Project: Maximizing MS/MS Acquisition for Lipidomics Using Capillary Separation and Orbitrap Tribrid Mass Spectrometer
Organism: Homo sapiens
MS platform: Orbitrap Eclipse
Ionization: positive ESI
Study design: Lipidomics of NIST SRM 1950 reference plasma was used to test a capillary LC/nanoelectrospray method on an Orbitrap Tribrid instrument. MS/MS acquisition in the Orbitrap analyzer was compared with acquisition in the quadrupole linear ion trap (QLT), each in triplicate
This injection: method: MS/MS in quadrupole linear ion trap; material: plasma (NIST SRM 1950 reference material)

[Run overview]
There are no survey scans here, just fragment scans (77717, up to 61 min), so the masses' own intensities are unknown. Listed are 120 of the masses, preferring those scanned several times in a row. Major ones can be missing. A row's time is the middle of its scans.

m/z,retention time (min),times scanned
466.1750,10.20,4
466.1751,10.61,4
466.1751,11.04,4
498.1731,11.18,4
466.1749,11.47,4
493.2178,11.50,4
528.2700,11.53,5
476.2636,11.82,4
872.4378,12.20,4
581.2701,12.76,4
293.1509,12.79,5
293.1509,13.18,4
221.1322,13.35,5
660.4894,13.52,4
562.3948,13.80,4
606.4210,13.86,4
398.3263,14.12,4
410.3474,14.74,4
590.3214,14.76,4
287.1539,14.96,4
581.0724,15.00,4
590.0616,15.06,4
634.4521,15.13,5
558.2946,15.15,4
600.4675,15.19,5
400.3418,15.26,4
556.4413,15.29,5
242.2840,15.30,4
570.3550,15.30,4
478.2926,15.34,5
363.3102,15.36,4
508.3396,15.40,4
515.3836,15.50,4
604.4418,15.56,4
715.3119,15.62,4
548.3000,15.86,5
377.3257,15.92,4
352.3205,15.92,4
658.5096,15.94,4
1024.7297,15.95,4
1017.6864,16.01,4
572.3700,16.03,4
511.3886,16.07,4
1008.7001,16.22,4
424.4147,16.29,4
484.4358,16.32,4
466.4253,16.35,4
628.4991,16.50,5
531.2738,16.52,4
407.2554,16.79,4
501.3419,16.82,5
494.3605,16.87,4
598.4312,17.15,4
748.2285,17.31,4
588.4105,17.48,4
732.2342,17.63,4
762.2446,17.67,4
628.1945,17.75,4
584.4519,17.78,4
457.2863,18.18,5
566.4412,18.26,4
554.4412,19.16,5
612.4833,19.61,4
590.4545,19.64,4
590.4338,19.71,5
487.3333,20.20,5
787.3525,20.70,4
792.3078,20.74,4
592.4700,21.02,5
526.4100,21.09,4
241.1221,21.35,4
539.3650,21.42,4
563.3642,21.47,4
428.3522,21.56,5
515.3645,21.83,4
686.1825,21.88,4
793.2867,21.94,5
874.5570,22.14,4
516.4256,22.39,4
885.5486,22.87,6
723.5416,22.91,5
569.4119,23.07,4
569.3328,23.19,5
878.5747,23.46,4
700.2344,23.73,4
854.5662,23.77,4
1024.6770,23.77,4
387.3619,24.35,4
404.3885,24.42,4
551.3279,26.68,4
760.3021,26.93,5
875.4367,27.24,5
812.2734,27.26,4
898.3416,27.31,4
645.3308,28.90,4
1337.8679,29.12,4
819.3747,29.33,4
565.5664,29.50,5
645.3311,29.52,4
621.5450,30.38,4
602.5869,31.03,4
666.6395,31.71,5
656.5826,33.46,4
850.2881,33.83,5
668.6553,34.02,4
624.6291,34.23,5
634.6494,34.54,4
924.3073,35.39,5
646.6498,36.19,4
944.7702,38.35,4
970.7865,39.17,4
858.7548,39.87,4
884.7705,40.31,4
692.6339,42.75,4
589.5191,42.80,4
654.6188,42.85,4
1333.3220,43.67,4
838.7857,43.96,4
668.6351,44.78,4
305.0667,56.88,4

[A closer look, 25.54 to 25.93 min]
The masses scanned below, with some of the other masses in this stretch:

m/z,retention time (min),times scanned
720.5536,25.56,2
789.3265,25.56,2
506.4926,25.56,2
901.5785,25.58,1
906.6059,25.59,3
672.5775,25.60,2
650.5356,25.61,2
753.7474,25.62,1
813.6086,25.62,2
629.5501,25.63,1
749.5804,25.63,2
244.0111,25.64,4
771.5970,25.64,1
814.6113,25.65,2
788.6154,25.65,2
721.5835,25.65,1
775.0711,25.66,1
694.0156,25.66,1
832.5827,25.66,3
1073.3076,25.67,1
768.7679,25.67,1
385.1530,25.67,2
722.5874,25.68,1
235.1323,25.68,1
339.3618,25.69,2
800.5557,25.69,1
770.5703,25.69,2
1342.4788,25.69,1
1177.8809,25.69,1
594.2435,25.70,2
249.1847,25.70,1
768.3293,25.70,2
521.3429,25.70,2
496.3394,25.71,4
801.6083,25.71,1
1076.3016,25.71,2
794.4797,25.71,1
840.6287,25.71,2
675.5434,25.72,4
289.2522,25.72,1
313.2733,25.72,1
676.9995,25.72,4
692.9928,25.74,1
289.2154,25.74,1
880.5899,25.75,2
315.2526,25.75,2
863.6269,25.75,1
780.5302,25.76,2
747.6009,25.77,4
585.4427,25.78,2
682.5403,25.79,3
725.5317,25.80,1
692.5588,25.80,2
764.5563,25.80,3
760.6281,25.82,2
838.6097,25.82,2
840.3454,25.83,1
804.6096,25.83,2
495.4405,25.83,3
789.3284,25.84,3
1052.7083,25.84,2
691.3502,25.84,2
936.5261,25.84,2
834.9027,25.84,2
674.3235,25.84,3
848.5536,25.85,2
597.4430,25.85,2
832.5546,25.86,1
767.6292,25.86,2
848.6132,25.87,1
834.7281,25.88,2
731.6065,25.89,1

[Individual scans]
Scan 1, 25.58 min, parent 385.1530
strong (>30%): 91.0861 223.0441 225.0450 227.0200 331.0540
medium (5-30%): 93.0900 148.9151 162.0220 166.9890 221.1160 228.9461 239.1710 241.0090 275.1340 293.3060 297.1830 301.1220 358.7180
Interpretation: Unknown.

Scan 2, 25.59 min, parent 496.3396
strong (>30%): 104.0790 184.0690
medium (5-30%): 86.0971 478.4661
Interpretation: Ion formula probably C24H51NO7P+.

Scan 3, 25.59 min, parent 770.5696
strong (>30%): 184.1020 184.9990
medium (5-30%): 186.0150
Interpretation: Ion formula probably C43H81NO8P+.

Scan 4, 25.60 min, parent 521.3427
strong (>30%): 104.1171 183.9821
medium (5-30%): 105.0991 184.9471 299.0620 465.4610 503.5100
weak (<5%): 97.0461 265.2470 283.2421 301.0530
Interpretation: Ion formula probably C26H51NO7P+. What was isolated is the M+1 isotope of that ion.

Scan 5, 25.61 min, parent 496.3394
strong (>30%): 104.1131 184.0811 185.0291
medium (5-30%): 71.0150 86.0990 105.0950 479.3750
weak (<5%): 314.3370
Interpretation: Ion formula probably C24H51NO7P+. Much of the strong signal is not assigned to this ion.

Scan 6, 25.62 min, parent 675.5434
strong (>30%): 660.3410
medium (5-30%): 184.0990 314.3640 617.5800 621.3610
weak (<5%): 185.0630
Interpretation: Ion formula probably C37H76N2O6P+. Much of the strong signal is not assigned to this ion.

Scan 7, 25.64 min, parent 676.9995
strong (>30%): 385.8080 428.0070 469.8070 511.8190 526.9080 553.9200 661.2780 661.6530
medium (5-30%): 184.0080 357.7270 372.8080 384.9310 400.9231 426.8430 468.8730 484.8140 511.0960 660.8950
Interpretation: Reads as inorganic or metal-containing ion. Confidence 0.65.

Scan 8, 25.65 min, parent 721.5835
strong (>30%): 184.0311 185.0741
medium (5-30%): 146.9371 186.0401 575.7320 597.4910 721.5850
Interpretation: Ion formula probably C39H82N2O7P+. A better scan would help confirm this. Confidence 0.69.

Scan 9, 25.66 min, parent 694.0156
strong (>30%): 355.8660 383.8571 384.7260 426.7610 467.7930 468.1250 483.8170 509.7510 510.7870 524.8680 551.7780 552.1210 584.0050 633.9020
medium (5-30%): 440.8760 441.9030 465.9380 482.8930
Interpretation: Reads as inorganic or metal-containing ion. Confidence 0.65.

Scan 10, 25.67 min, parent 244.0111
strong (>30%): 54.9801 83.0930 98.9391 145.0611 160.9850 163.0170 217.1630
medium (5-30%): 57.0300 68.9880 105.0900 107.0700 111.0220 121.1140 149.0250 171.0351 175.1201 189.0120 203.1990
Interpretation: Unknown.

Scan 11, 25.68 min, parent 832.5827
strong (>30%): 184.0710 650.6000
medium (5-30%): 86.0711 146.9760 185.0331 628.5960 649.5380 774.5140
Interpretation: Ion formula C46H84NNaO8P+; adduct and structure open. Confidence 0.95. Likely class: Glycerophospholipids. A better scan would help confirm this.
Peaks: 774.5140 C43H76NaO8P+•; 185.0331 C6H11NaO3P+

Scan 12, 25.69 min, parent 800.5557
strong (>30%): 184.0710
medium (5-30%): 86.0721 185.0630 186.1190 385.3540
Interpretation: Ion formula probably C45H80NNaO7P+. Another ion of the same compound would help confirm this. Confidence 0.63.

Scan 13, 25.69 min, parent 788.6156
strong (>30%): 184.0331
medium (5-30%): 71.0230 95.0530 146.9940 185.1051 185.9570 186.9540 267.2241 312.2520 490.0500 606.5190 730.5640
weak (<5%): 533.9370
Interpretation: Ion formula probably C44H87NO8P+.

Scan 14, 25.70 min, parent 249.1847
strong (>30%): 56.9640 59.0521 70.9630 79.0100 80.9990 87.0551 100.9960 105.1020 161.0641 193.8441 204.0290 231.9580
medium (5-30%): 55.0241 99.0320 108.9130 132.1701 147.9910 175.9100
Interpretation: Unknown.

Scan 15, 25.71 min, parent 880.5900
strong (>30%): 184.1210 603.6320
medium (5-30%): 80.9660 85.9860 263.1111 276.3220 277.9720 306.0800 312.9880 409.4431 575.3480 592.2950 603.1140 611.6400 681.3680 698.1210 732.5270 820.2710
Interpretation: Ion formula probably C45H87NO13P+.

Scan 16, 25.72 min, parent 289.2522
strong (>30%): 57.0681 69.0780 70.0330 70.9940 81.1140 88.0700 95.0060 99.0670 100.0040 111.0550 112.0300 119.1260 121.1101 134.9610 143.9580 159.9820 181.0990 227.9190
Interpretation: Unassigned.

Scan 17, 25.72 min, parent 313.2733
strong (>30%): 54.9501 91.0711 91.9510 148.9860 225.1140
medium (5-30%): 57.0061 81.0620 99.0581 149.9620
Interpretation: Ion formula probably C19H37O3+. Possibly formed in the source. Much of the strong signal is not assigned to this ion.

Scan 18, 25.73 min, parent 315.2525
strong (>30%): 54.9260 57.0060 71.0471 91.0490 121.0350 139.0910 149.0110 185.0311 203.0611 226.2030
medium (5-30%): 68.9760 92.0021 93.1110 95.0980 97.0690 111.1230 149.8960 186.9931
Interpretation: Ion formula probably C18H35O4+. A better scan would help confirm this. Much of the strong signal is not assigned to this ion.

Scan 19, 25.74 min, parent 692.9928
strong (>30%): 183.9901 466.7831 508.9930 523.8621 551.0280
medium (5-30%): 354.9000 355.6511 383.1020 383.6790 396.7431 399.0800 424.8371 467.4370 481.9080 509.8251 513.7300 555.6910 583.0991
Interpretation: Reads as inorganic or metal-containing ion. Confidence 0.65.

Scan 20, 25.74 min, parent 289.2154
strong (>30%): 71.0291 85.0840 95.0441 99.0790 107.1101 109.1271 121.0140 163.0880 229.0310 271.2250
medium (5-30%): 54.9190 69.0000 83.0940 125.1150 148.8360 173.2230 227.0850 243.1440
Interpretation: No confident match or formula.

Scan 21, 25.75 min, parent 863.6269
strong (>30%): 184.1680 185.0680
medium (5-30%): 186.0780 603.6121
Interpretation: Ion formula probably C49H88N2O8P+. Another ion of the same compound would help confirm this.

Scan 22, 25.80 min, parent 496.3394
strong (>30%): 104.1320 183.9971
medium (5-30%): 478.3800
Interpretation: Ion formula probably C24H51NO7P+. A better scan would help confirm this. Much of the strong signal is not assigned to this ion.

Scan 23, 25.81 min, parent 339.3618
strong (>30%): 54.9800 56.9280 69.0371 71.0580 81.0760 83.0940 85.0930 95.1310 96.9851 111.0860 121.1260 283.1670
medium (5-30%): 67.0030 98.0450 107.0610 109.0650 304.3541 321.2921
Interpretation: No confident match or formula.

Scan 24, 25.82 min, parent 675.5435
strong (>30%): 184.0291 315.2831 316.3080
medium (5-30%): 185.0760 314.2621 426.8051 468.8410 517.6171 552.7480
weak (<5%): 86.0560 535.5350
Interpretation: Ion formula C37H76N2O6P+; adduct and structure open. A better scan would help confirm this.

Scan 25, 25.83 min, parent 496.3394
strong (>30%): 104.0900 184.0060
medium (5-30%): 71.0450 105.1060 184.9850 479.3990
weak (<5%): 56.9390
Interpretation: Ion formula probably C24H51NO7P+.

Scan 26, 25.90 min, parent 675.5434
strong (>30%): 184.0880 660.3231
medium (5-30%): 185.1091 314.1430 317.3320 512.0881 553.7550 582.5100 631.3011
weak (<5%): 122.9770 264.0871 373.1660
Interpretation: A weak lead: SM 32:1;O2, C37H75N2O6P, [M+H]+. Confidence 0.57.

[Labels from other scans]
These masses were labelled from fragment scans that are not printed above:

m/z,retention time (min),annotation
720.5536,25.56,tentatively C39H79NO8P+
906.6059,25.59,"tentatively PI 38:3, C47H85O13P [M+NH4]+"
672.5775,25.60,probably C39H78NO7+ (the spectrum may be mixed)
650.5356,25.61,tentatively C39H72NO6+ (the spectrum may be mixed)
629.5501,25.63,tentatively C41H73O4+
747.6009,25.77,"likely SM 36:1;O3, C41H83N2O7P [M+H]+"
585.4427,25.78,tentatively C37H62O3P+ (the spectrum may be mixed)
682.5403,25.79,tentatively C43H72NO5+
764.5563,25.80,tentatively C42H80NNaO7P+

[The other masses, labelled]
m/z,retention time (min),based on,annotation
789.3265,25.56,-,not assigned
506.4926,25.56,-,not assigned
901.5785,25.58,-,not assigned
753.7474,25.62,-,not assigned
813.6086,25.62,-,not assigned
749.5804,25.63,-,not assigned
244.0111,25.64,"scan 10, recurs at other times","not assigned (perhaps background, or a peak's tail)"
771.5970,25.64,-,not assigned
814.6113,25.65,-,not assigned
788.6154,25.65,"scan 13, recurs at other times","tentatively C44H87NO8P+ (perhaps background, or a peak's tail)"
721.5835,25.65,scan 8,tentatively C39H82N2O7P+
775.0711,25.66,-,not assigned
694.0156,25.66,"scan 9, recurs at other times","probably an inorganic or metal-containing ion (perhaps background, or a peak's tail)"
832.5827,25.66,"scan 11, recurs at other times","probably C46H84NNaO8P+ (perhaps background, or a peak's tail)"
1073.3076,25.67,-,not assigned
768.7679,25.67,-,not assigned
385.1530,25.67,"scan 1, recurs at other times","not assigned (perhaps background, or a peak's tail)"
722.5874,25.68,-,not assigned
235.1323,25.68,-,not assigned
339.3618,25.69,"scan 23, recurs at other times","not assigned (perhaps background, or a peak's tail)"
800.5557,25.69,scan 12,tentatively C45H80NNaO7P+
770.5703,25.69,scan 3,tentatively C43H81NO8P+
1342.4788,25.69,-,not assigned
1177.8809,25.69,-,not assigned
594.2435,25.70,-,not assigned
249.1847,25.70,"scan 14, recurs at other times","not assigned (perhaps background, or a peak's tail)"
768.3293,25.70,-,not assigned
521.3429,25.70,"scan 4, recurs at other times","perhaps an isotope peak of C26H51NO7P+ (perhaps background, or a peak's tail)"
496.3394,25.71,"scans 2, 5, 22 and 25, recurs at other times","tentatively C24H51NO7P+ (perhaps background, or a peak's tail)"
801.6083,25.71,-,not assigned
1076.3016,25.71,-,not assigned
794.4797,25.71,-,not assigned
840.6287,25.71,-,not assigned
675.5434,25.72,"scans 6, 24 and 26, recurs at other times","tentatively SM 32:1;O2, C37H75N2O6P [M+H]+ (perhaps background, or a peak's tail)"
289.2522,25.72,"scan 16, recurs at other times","not assigned (perhaps background, or a peak's tail)"
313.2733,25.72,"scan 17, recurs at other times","tentatively C19H37O3+ (the spectrum may be mixed) (perhaps background, or a peak's tail)"
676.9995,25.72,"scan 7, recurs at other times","probably an inorganic or metal-containing ion (perhaps background, or a peak's tail)"
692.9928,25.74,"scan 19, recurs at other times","probably an inorganic or metal-containing ion (perhaps background, or a peak's tail)"
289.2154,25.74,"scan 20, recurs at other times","not assigned (perhaps background, or a peak's tail)"
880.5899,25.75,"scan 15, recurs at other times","tentatively C45H87NO13P+ (perhaps background, or a peak's tail)"
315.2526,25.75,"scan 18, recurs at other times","tentatively C18H35O4+ (the spectrum may be mixed) (perhaps background, or a peak's tail)"
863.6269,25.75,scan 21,tentatively C49H88N2O8P+
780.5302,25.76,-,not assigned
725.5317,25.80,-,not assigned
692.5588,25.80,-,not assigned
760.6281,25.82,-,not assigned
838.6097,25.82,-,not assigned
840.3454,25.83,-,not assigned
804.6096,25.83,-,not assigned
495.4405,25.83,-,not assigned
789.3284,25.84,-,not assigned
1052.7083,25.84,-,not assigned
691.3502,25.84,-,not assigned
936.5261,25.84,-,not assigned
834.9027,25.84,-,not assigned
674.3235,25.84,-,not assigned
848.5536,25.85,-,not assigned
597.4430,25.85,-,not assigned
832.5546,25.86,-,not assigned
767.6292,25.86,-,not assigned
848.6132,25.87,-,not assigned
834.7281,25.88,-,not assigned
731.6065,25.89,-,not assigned